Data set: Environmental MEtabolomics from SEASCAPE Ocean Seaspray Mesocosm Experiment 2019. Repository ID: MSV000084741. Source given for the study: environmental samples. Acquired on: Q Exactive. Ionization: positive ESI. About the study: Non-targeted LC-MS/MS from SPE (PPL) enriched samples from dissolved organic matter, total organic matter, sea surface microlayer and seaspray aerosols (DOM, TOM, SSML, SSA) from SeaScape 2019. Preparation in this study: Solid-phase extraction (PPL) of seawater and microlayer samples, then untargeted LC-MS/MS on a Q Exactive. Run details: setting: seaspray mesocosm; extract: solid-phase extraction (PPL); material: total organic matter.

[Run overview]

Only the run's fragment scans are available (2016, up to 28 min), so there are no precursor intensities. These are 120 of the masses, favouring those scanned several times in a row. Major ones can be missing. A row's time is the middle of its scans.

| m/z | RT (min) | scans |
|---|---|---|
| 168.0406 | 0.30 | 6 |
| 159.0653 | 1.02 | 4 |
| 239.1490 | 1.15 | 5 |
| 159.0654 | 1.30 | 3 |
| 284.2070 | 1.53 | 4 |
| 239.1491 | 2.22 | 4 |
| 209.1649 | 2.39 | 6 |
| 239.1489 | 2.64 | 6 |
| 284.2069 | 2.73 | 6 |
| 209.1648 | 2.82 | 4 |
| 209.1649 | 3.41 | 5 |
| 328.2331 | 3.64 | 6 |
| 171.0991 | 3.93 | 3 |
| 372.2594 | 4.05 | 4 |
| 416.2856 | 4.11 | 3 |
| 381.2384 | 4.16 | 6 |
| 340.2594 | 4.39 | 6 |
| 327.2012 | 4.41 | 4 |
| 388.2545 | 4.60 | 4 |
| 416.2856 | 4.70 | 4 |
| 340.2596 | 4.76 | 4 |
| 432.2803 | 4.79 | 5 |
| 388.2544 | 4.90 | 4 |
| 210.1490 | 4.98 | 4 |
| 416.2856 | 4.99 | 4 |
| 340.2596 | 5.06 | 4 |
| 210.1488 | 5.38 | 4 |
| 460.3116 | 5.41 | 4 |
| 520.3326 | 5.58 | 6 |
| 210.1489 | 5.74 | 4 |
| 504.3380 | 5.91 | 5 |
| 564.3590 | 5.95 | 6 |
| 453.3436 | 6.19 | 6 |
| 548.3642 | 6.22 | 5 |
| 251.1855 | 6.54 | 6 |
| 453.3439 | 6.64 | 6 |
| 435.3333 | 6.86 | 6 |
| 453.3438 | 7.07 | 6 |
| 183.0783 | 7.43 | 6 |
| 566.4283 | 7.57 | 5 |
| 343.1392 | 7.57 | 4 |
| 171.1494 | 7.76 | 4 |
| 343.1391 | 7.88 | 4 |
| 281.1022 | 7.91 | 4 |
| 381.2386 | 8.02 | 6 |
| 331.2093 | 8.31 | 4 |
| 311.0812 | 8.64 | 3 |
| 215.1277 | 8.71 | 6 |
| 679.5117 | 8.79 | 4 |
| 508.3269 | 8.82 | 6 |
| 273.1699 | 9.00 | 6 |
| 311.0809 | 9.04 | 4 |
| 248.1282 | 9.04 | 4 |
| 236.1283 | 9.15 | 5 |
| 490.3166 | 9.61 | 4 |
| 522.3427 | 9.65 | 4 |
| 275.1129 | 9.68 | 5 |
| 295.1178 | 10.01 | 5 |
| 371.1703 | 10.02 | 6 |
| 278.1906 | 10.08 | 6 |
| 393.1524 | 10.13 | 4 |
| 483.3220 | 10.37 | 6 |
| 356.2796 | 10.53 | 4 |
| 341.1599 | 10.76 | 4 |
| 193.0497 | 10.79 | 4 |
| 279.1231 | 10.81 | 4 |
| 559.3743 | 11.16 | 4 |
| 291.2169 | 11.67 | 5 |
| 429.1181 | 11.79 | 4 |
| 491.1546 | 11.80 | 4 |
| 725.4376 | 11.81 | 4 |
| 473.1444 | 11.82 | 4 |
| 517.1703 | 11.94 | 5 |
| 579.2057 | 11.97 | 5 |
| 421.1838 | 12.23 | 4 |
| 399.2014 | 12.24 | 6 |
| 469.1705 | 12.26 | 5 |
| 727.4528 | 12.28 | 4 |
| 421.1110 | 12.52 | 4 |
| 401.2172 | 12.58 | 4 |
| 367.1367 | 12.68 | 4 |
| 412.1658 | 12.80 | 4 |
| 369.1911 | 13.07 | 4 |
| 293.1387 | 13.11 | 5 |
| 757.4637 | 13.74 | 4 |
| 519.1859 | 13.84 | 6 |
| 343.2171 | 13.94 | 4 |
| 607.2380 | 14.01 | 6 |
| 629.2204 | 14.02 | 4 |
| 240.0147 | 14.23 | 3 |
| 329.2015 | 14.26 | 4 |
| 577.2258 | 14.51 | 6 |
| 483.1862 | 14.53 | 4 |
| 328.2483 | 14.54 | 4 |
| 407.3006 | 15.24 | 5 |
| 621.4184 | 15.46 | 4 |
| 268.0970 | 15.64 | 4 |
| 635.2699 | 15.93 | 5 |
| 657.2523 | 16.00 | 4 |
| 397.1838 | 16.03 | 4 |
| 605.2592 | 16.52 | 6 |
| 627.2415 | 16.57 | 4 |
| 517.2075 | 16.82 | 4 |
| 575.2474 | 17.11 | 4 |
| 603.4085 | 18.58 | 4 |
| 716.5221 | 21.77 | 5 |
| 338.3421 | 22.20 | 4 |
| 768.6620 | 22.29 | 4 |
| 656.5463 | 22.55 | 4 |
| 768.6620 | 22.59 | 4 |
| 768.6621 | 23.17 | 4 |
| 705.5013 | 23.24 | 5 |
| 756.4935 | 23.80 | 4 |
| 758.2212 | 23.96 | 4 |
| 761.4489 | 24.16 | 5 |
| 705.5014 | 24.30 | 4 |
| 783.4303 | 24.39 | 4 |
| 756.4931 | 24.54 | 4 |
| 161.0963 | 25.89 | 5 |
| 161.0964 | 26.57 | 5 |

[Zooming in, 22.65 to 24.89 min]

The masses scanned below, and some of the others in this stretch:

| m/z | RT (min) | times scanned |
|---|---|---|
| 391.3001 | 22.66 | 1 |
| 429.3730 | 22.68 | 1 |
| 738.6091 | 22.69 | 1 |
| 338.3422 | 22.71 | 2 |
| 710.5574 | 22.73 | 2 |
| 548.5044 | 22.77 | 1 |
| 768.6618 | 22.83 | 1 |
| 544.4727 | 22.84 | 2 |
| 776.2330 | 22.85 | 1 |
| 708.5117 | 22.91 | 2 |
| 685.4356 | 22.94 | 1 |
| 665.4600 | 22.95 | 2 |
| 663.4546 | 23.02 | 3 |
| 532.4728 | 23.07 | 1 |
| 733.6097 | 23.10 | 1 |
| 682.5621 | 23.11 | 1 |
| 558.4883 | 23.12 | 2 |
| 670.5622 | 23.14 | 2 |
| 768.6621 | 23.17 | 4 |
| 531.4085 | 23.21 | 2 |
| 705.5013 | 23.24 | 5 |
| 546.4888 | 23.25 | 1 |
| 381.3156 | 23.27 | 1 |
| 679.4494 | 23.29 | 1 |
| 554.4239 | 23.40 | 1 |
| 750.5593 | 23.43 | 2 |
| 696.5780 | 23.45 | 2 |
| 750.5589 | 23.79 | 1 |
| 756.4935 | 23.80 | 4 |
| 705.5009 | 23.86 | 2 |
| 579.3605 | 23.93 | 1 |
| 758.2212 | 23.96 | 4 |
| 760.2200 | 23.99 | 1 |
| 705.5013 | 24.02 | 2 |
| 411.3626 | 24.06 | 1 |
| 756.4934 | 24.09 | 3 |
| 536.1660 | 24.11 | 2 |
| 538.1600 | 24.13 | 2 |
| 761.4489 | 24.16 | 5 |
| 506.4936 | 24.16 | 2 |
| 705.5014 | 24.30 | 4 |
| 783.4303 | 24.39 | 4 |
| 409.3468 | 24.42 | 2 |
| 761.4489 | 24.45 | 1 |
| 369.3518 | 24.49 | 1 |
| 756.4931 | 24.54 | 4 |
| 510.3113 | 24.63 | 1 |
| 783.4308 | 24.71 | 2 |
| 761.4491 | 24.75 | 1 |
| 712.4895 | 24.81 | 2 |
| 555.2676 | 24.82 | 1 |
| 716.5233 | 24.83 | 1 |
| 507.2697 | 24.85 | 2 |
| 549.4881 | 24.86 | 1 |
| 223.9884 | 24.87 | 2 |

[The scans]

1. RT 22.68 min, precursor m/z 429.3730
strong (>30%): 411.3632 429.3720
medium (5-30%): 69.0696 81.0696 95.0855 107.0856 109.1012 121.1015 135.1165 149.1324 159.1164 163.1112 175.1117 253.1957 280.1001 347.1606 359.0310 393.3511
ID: The ion is C29H49O2+. (p = 1.00). Likely class: Steroids and steroid derivatives.
Peak formulas, by exact mass: m/z 69.0696 C5H9+ | m/z 81.0696 C6H9+ | m/z 95.0855 C7H11+ | m/z 107.0856 C8H11+ | m/z 109.1012 C8H13+ | m/z 121.1015 C9H13+ | m/z 135.1165 C10H15+ | m/z 149.1324 C11H17+ | m/z 159.1164 C12H15+ | m/z 163.1112 C11H15O+ | m/z 175.1117 C12H15O+ | m/z 393.3511 C29H45+ (2 H2O lost) | m/z 411.3632 C29H47O+ (H2O lost) | m/z 429.3720 C29H49O2+ (precursor)

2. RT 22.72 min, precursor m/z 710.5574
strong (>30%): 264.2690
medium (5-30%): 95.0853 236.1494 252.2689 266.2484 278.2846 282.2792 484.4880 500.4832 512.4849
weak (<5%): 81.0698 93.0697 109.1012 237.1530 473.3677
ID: The fragments point to hexosylceramide: HexCer 18:1;O2/17:2, C41H75NO8, [M+H]+.
Peak formulas, by exact mass: m/z 81.0698 C6H9+ | m/z 93.0697 C7H9+ | m/z 95.0853 C7H11+ | m/z 109.1012 C8H13+ | m/z 236.1494 C10H22NO5+ | m/z 252.2689 C17H34N+ | m/z 264.2690 C18H34N+ | m/z 266.2484 C17H32NO+ | m/z 278.2846 C19H36N+ | m/z 282.2792 C18H36NO+ | m/z 484.4880 C34H62N+ | m/z 500.4832 C34H62NO+

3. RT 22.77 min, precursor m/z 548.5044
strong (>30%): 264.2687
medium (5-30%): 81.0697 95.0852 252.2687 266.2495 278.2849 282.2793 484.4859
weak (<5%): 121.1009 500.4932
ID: Lipid: Cer 18:1;O2/17:2 (C35H65NO3, [M+H]+). Double-bond positions are not determined.
Peak formulas, by exact mass: m/z 81.0697 C6H9+ | m/z 95.0852 C7H11+ | m/z 121.1009 C9H13+ | m/z 252.2687 C17H34N+ | m/z 264.2687 C18H34N+ | m/z 278.2849 C19H36N+ | m/z 282.2793 C18H36NO+

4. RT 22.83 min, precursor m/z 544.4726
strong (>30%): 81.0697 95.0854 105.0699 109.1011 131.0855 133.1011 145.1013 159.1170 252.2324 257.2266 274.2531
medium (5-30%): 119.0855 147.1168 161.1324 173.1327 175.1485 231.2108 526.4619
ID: The ion is C35H62NO3+. (p = 0.97).
Peak formulas, by exact mass: m/z 81.0697 C6H9+ | m/z 95.0854 C7H11+ | m/z 105.0699 C8H9+ | m/z 109.1011 C8H13+ | m/z 119.0855 C9H11+ | m/z 131.0855 C10H11+ | m/z 133.1011 C10H13+ | m/z 145.1013 C11H13+ | m/z 147.1168 C11H15+ | m/z 159.1170 C12H15+ | m/z 161.1324 C12H17+ | m/z 173.1327 C13H17+ | m/z 175.1485 C13H19+ | m/z 231.2108 C17H27+ | m/z 252.2324 C16H30NO+ | m/z 257.2266 C19H29+ | m/z 274.2531 C19H32N+ | m/z 526.4619 C35H60NO2+ (H2O lost)

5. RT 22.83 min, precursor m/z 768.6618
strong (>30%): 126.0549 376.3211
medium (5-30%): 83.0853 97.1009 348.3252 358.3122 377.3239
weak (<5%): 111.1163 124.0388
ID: Best ion formula, uncertain: C48H86N3O4+. (p = 0.57).
Peak formulas, by exact mass: m/z 83.0853 C6H11+ | m/z 97.1009 C7H13+ | m/z 111.1163 C8H15+ | m/z 124.0388 C6H6NO2+ | m/z 126.0549 C6H8NO2+ | m/z 348.3252 C23H42NO+ | m/z 376.3211 C24H42NO2+

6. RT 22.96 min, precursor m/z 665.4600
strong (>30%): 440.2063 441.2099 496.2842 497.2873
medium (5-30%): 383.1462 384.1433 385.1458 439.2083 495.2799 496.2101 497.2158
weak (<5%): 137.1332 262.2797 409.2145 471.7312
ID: Best ion formula, uncertain: C42H64O4P+. What was isolated is the M+2 isotope of that ion.

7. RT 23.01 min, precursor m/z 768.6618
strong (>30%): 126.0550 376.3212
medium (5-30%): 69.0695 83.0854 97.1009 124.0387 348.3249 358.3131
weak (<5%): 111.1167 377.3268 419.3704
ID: Best ion formula, uncertain: C48H86N3O4+. (p = 0.57).
Peak formulas, by exact mass: m/z 69.0695 C5H9+ | m/z 83.0854 C6H11+ | m/z 97.1009 C7H13+ | m/z 111.1167 C8H15+ | m/z 124.0387 C6H6NO2+ | m/z 126.0550 C6H8NO2+ | m/z 376.3212 C24H42NO2+

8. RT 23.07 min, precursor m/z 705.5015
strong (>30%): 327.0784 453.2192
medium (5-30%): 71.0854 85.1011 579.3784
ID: Best ion formula, uncertain: C45H70O4P+. (p = 0.67).
Structure candidates for C45H69O4P [M+H]+, most likely first: tris(2-nonylphenyl) phosphate, CCCCCCCCCc1ccccc1OP(=O)(Oc1ccccc1CCCCCCCCC)Oc1ccccc1CCCCCCCCC 9% | tris[2-(7-methyloctyl)phenyl] phosphate, CC(C)CCCCCCc1ccccc1OP(=O)(Oc1ccccc1CCCCCCC(C)C)Oc1ccccc1CCCCCCC(C)C 7% | tris(4-nonylphenyl) phosphate, CCCCCCCCCc1ccc(OP(=O)(Oc2ccc(CCCCCCCCC)cc2)Oc2ccc(CCCCCCCCC)cc2)cc1 7% | CCCCCCC(C)(C)c1ccc(OP(=O)(Oc2ccc(C(C)(C)CCCCCC)cc2)Oc2ccc(C(C)(C)CCCCCC)cc2)cc1 (in silico) 4% | other 73%
Peak formulas, by exact mass: m/z 71.0854 C5H11+ | m/z 85.1011 C6H13+ | m/z 327.0784 C18H16O4P+ | m/z 453.2192 C27H34O4P+

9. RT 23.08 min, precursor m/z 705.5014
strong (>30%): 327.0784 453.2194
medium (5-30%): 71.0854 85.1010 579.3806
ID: Best ion formula, uncertain: C45H70O4P+. (p = 0.67).
Structure candidates for C45H69O4P [M+H]+, most likely first: tris(2-nonylphenyl) phosphate, CCCCCCCCCc1ccccc1OP(=O)(Oc1ccccc1CCCCCCCCC)Oc1ccccc1CCCCCCCCC 9% | tris[2-(7-methyloctyl)phenyl] phosphate, CC(C)CCCCCCc1ccccc1OP(=O)(Oc1ccccc1CCCCCCC(C)C)Oc1ccccc1CCCCCCC(C)C 7% | tris(4-nonylphenyl) phosphate, CCCCCCCCCc1ccc(OP(=O)(Oc2ccc(CCCCCCCCC)cc2)Oc2ccc(CCCCCCCCC)cc2)cc1 7% | CCCCCCC(C)(C)c1ccc(OP(=O)(Oc2ccc(C(C)(C)CCCCCC)cc2)Oc2ccc(C(C)(C)CCCCCC)cc2)cc1 (in silico) 4% | other 73%
Peak formulas, by exact mass: m/z 71.0854 C5H11+ | m/z 85.1010 C6H13+ | m/z 327.0784 C18H16O4P+ | m/z 453.2194 C27H34O4P+

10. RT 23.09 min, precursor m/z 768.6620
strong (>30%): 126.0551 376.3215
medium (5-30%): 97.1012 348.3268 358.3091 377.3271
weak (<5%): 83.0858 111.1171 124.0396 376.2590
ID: Best ion formula, uncertain: C48H86N3O4+. (p = 0.57).
Peak formulas, by exact mass: m/z 83.0858 C6H11+ | m/z 97.1012 C7H13+ | m/z 111.1171 C8H15+ | m/z 124.0396 C6H6NO2+ | m/z 126.0551 C6H8NO2+ | m/z 348.3268 C23H42NO+ | m/z 376.2590 C21H34N3O3+ | m/z 376.3215 C24H42NO2+

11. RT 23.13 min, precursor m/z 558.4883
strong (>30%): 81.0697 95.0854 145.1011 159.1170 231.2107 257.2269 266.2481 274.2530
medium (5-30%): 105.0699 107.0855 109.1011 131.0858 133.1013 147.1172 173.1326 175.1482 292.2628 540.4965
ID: A weak lead: Cer 36:5;O2, C36H63NO3, [M+H]+. (p = 0.67).
Peak formulas, by exact mass: m/z 81.0697 C6H9+ | m/z 95.0854 C7H11+ | m/z 105.0699 C8H9+ | m/z 107.0855 C8H11+ | m/z 109.1011 C8H13+ | m/z 131.0858 C10H11+ | m/z 133.1013 C10H13+ | m/z 145.1011 C11H13+ | m/z 147.1172 C11H15+ | m/z 159.1170 C12H15+ | m/z 173.1326 C13H17+ | m/z 175.1482 C13H19+ | m/z 231.2107 C17H27+ | m/z 257.2269 C19H29+ | m/z 266.2481 C17H32NO+ | m/z 274.2530 C19H32N+ | m/z 292.2628 C19H34NO+

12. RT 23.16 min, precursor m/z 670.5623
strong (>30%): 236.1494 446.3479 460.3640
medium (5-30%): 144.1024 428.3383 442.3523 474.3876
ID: Fragments are those of a DGTS or DGTA betaine lipid. Mass fits DGTS 29:0, C39H75NO7, as [M+H]+.
Peak formulas, by exact mass: m/z 144.1024 C7H14NO2+ | m/z 236.1494 C10H22NO5+ | m/z 428.3383 C24H46NO5+ | m/z 442.3523 C25H48NO5+ | m/z 446.3479 C24H48NO6+ | m/z 460.3640 C25H50NO6+

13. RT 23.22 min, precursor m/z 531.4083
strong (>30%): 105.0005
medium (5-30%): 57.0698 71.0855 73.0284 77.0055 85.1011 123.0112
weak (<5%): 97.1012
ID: Likely CCCCCCCCCCCCOC(=O)CCSCCC(=O)OCCCCCCC(O)CCCCC or a close isomer (C30H58O5S, [M+H]+). (p = 0.86).
Peak formulas, by exact mass: m/z 57.0698 C4H9+ | m/z 71.0855 C5H11+ | m/z 73.0284 C3H5O2+ | m/z 77.0055 C2H5OS+ | m/z 85.1011 C6H13+ | m/z 97.1012 C7H13+ | m/z 105.0005 C3H5O2S+ | m/z 123.0112 C3H7O3S+

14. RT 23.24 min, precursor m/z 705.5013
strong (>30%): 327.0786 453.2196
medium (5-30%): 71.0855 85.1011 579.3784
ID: Best ion formula, uncertain: C45H70O4P+. (p = 0.67).
Structure candidates for C45H69O4P [M+H]+, most likely first: tris(2-nonylphenyl) phosphate, CCCCCCCCCc1ccccc1OP(=O)(Oc1ccccc1CCCCCCCCC)Oc1ccccc1CCCCCCCCC 9% | tris[2-(7-methyloctyl)phenyl] phosphate, CC(C)CCCCCCc1ccccc1OP(=O)(Oc1ccccc1CCCCCCC(C)C)Oc1ccccc1CCCCCCC(C)C 7% | tris(4-nonylphenyl) phosphate, CCCCCCCCCc1ccc(OP(=O)(Oc2ccc(CCCCCCCCC)cc2)Oc2ccc(CCCCCCCCC)cc2)cc1 7% | CCCCCCC(C)(C)c1ccc(OP(=O)(Oc2ccc(C(C)(C)CCCCCC)cc2)Oc2ccc(C(C)(C)CCCCCC)cc2)cc1 (in silico) 4% | other 73%
Peak formulas, by exact mass: m/z 71.0855 C5H11+ | m/z 85.1011 C6H13+ | m/z 327.0786 C18H16O4P+ | m/z 453.2196 C27H34O4P+

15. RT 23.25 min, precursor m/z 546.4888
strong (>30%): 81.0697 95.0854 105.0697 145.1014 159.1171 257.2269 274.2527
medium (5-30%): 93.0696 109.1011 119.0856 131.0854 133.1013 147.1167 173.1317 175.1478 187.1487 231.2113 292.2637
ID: The ion is C35H64NO3+. (p = 0.97).
Peak formulas, by exact mass: m/z 81.0697 C6H9+ | m/z 93.0696 C7H9+ | m/z 95.0854 C7H11+ | m/z 105.0697 C8H9+ | m/z 109.1011 C8H13+ | m/z 119.0856 C9H11+ | m/z 131.0854 C10H11+ | m/z 133.1013 C10H13+ | m/z 145.1014 C11H13+ | m/z 147.1167 C11H15+ | m/z 159.1171 C12H15+ | m/z 173.1317 C13H17+ | m/z 175.1478 C13H19+ | m/z 187.1487 C14H19+ | m/z 231.2113 C17H27+ | m/z 257.2269 C19H29+ | m/z 274.2527 C19H32N+ | m/z 292.2637 C19H34NO+

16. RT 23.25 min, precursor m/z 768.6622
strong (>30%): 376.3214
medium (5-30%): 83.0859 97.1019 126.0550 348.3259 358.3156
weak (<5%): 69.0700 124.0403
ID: Best ion formula, uncertain: C48H86N3O4+. (p = 0.57).
Peak formulas, by exact mass: m/z 69.0700 C5H9+ | m/z 83.0859 C6H11+ | m/z 97.1019 C7H13+ | m/z 126.0550 C6H8NO2+ | m/z 348.3259 C23H42NO+ | m/z 376.3214 C24H42NO2+

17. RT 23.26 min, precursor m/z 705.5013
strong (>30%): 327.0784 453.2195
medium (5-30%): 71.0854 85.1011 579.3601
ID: Best ion formula, uncertain: C45H70O4P+. (p = 0.67). Likely class: Organic phosphoric acids and derivatives.
Structure candidates for C45H69O4P [M+H]+, most likely first: tris(2-nonylphenyl) phosphate, CCCCCCCCCc1ccccc1OP(=O)(Oc1ccccc1CCCCCCCCC)Oc1ccccc1CCCCCCCCC 9% | tris[2-(7-methyloctyl)phenyl] phosphate, CC(C)CCCCCCc1ccccc1OP(=O)(Oc1ccccc1CCCCCCC(C)C)Oc1ccccc1CCCCCCC(C)C 7% | tris(4-nonylphenyl) phosphate, CCCCCCCCCc1ccc(OP(=O)(Oc2ccc(CCCCCCCCC)cc2)Oc2ccc(CCCCCCCCC)cc2)cc1 7% | CCCCCCC(C)(C)c1ccc(OP(=O)(Oc2ccc(C(C)(C)CCCCCC)cc2)Oc2ccc(C(C)(C)CCCCCC)cc2)cc1 (in silico) 4% | other 73%
Peak formulas, by exact mass: m/z 71.0854 C5H11+ | m/z 85.1011 C6H13+ | m/z 327.0784 C18H16O4P+ | m/z 453.2195 C27H34O4P+ | m/z 579.3601 C36H52O4P+

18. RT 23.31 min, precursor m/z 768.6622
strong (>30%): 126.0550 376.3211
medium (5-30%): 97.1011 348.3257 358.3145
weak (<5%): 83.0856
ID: Best ion formula, uncertain: C48H86N3O4+. (p = 0.57).
Peak formulas, by exact mass: m/z 83.0856 C6H11+ | m/z 97.1011 C7H13+ | m/z 126.0550 C6H8NO2+ | m/z 348.3257 C23H42NO+ | m/z 376.3211 C24H42NO2+

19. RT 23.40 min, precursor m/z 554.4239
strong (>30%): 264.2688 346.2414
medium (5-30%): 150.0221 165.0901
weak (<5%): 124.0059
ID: Candidate ion formulas, none certain: C32H60NO4S+ 0.77. If right, neutral C32H59NO4S, [M+H]+. If C32H60NO4S+: fragments: 346.2414 C18H36NO3S+, 264.2688 C18H34N+, 165.0901 C10H13O2+, 150.0221 C4H8NO3S+, 124.0059 C2H6NO3S+.

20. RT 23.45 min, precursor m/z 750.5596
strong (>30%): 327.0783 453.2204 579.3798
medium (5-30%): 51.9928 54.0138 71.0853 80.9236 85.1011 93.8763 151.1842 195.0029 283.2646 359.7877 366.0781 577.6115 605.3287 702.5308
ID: Low-mass fragments fit 85.1011 C6H13+, 71.0853 C5H11+.

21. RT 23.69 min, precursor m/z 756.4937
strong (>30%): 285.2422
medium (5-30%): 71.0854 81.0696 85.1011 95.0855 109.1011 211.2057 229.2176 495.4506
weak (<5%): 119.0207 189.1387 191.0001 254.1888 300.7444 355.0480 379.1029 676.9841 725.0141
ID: Likely the lipid SQDG 28:0 (C37H70O12S, [M+NH4]+). (p = 0.73).
Peak formulas, by exact mass: m/z 71.0854 C5H11+ | m/z 81.0696 C6H9+ | m/z 85.1011 C6H13+ | m/z 95.0855 C7H11+ | m/z 109.1011 C8H13+ | m/z 191.0001 C6H7O5S+ | m/z 211.2057 C14H27O+ | m/z 285.2422 C17H33O3+

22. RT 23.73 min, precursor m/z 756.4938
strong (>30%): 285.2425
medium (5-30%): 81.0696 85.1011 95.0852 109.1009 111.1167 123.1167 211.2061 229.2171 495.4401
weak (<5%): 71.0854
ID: Likely the lipid SQDG 28:0 (C37H70O12S, [M+NH4]+). (p = 0.87).
Peak formulas, by exact mass: m/z 71.0854 C5H11+ | m/z 81.0696 C6H9+ | m/z 85.1011 C6H13+ | m/z 95.0852 C7H11+ | m/z 109.1009 C8H13+ | m/z 111.1167 C8H15+ | m/z 123.1167 C9H15+ | m/z 211.2061 C14H27O+ | m/z 229.2171 C14H29O2+ | m/z 285.2425 C17H33O3+ | m/z 495.4401 C31H59O4+

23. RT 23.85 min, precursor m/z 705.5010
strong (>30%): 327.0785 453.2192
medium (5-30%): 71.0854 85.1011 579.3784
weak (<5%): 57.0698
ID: Best ion formula, uncertain: C45H70O4P+. (p = 0.67).
Structure candidates for C45H69O4P [M+H]+, most likely first: tris(2-nonylphenyl) phosphate, CCCCCCCCCc1ccccc1OP(=O)(Oc1ccccc1CCCCCCCCC)Oc1ccccc1CCCCCCCCC 9% | tris[2-(7-methyloctyl)phenyl] phosphate, CC(C)CCCCCCc1ccccc1OP(=O)(Oc1ccccc1CCCCCCC(C)C)Oc1ccccc1CCCCCCC(C)C 7% | tris(4-nonylphenyl) phosphate, CCCCCCCCCc1ccc(OP(=O)(Oc2ccc(CCCCCCCCC)cc2)Oc2ccc(CCCCCCCCC)cc2)cc1 7% | CCCCCCC(C)(C)c1ccc(OP(=O)(Oc2ccc(C(C)(C)CCCCCC)cc2)Oc2ccc(C(C)(C)CCCCCC)cc2)cc1 (in silico) 4% | other 73%
Peak formulas, by exact mass: m/z 57.0698 C4H9+ | m/z 71.0854 C5H11+ | m/z 85.1011 C6H13+ | m/z 327.0785 C18H16O4P+ | m/z 453.2192 C27H34O4P+

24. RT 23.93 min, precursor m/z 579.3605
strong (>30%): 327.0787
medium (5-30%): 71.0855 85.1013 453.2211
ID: Ion C36H52O4P+, likely [M+H]+ of C36H51O4P; structure open. (p = 0.95). Likely class: Organic phosphoric acids and derivatives.
Structure candidates for C36H51O4P [M+H]+, most likely first: bis(4-nonylphenyl) phenyl phosphate, CCCCCCCCCc1ccc(OP(=O)(Oc2ccccc2)Oc2ccc(CCCCCCCCC)cc2)cc1 5% | bis(2-nonylphenyl) phenyl phosphate, CCCCCCCCCc1ccccc1OP(=O)(Oc1ccccc1)Oc1ccccc1CCCCCCCCC 5% | other 90%
Peak formulas, by exact mass: m/z 71.0855 C5H11+ | m/z 85.1013 C6H13+ | m/z 327.0787 C18H16O4P+

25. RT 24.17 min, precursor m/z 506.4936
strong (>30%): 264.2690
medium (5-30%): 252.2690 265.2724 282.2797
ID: Fragments are those of a ceramide. Mass fits Cer 18:1;O2/15:0, C33H65NO3, as [M+H-H2O]+.
Peak formulas, by exact mass: m/z 252.2690 C17H34N+ | m/z 264.2690 C18H34N+ | m/z 282.2797 C18H36NO+

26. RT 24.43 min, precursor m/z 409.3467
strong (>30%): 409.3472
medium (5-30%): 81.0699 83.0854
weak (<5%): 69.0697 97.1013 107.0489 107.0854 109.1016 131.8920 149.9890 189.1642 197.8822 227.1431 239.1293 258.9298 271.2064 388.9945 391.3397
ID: The ion is C29H45O+. (p = 0.94).
Peak formulas, by exact mass: m/z 69.0697 C5H9+ | m/z 81.0699 C6H9+ | m/z 83.0854 C6H11+ | m/z 97.1013 C7H13+ | m/z 107.0489 C7H7O+ | m/z 107.0854 C8H11+ | m/z 109.1016 C8H13+ | m/z 189.1642 C14H21+ | m/z 227.1431 C16H19O+ | m/z 271.2064 C19H27O+ | m/z 409.3472 C29H45O+ (precursor)

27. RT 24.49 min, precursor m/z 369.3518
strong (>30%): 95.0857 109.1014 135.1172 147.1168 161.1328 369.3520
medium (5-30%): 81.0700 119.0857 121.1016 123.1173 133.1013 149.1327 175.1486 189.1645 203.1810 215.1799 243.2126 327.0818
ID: The ion is C27H45+. (p = 1.00).
Peak formulas, by exact mass: m/z 81.0700 C6H9+ | m/z 95.0857 C7H11+ | m/z 109.1014 C8H13+ | m/z 119.0857 C9H11+ | m/z 121.1016 C9H13+ | m/z 123.1173 C9H15+ | m/z 133.1013 C10H13+ | m/z 135.1172 C10H15+ | m/z 147.1168 C11H15+ | m/z 149.1327 C11H17+ | m/z 161.1328 C12H17+ | m/z 175.1486 C13H19+ | m/z 189.1645 C14H21+ | m/z 215.1799 C16H23+ | m/z 369.3520 C27H45+ (precursor)

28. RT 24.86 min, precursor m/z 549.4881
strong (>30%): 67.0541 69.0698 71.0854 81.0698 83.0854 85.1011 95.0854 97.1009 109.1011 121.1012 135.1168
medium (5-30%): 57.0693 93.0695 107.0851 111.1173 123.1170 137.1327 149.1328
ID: The ion is C35H65O4+. (p = 1.00).
Peak formulas, by exact mass: m/z 57.0693 C4H9+ | m/z 67.0541 C5H7+ | m/z 69.0698 C5H9+ | m/z 71.0854 C5H11+ | m/z 81.0698 C6H9+ | m/z 83.0854 C6H11+ | m/z 85.1011 C6H13+ | m/z 93.0695 C7H9+ | m/z 95.0854 C7H11+ | m/z 97.1009 C7H13+ | m/z 107.0851 C8H11+ | m/z 109.1011 C8H13+ | m/z 111.1173 C8H15+ | m/z 121.1012 C9H13+ | m/z 123.1170 C9H15+ | m/z 135.1168 C10H15+ | m/z 137.1327 C10H17+ | m/z 149.1328 C11H17+

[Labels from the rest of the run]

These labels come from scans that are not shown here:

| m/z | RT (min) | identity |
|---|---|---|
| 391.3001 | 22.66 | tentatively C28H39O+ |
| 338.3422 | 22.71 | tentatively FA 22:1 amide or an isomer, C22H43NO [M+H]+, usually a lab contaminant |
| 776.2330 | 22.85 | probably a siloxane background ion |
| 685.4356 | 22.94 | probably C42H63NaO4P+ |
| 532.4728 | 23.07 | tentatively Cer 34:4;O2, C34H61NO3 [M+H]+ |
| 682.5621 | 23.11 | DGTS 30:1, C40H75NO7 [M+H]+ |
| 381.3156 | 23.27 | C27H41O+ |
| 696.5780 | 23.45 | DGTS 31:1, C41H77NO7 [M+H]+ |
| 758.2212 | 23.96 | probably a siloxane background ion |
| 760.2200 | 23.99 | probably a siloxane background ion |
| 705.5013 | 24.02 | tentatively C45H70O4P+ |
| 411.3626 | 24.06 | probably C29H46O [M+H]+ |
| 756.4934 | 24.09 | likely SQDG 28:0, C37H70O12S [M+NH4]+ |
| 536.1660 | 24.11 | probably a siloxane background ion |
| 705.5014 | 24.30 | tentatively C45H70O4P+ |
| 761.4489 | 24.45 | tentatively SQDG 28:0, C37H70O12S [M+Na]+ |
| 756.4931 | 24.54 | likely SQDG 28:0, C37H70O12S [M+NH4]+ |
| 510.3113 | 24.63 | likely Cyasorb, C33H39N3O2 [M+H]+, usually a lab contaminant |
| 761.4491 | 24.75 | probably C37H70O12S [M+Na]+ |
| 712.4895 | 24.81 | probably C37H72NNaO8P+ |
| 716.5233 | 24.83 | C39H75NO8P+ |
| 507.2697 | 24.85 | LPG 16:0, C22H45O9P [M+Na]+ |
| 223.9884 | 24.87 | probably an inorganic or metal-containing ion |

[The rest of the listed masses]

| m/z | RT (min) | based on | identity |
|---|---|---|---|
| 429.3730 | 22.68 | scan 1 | C29H49O2+ |
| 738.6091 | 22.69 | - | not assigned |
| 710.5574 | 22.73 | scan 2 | HexCer 18:1;O2/17:2, C41H75NO8 [M+H]+ |
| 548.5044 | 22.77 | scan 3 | Cer 18:1;O2/17:2, C35H65NO3 [M+H]+ |
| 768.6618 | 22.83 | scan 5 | tentatively C48H86N3O4+ |
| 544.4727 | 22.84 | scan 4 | C35H62NO3+ |
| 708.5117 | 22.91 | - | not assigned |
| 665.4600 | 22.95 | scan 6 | perhaps an isotope peak of C42H64O4P+ |
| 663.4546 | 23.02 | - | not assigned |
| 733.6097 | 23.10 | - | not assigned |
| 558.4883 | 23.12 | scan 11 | tentatively Cer 36:5;O2, C36H63NO3 [M+H]+ |
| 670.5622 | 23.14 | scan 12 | DGTS 29:0, C39H75NO7 [M+H]+ |
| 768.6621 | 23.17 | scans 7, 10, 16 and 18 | tentatively C48H86N3O4+ |
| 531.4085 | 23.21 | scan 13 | likely CCCCCCCCCCCCOC(=O)CCSCCC(=O)OCCCCCCC(O)CCCCC or an isomer, C30H58O5S [M+H]+, usually a lab contaminant |
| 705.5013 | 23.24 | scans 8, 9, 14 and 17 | tentatively C45H70O4P+ |
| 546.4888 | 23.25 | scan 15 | C35H64NO3+ |
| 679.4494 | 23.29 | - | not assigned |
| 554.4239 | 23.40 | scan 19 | not assigned |
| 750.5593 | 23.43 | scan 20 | not assigned |
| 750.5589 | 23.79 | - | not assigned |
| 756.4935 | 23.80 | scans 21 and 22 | likely SQDG 28:0, C37H70O12S [M+NH4]+ |
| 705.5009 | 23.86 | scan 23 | tentatively C45H70O4P+ |
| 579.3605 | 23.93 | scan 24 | probably C36H51O4P [M+H]+ |
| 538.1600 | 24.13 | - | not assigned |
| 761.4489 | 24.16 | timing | probably [M+Na]+ of the molecule that gives 756.4934 (likely SQDG 28:0) |
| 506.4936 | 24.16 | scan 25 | Cer 18:1;O2/15:0, C33H65NO3 [M+H-H2O]+ |
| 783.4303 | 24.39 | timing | probably [M+2Na-H]+ of the molecule that gives 761.4489 (tentatively SQDG 28:0) |
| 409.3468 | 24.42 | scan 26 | C29H45O+ |
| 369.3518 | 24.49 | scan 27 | C27H45+ |
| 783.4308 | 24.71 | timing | probably [M+2Na-H]+ of the molecule that gives 761.4491 (C37H70O12S) |
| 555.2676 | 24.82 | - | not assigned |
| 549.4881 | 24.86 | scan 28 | C35H65O4+ |

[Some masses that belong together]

- At 24.09 min, 2 masses probably come from one molecule, likely SQDG 28:0 (C37H70O12S): 756.4934 [M+NH4]+ and 761.4489 [M+Na]+.
- At 24.45 min, 2 masses probably come from one molecule, tentatively SQDG 28:0 (C37H70O12S): 761.4489 [M+Na]+ and 783.4303 [M+2Na-H]+.
- At 24.75 min, 2 masses probably come from one molecule, C37H70O12S: 761.4491 [M+Na]+ and 783.4308 [M+2Na-H]+.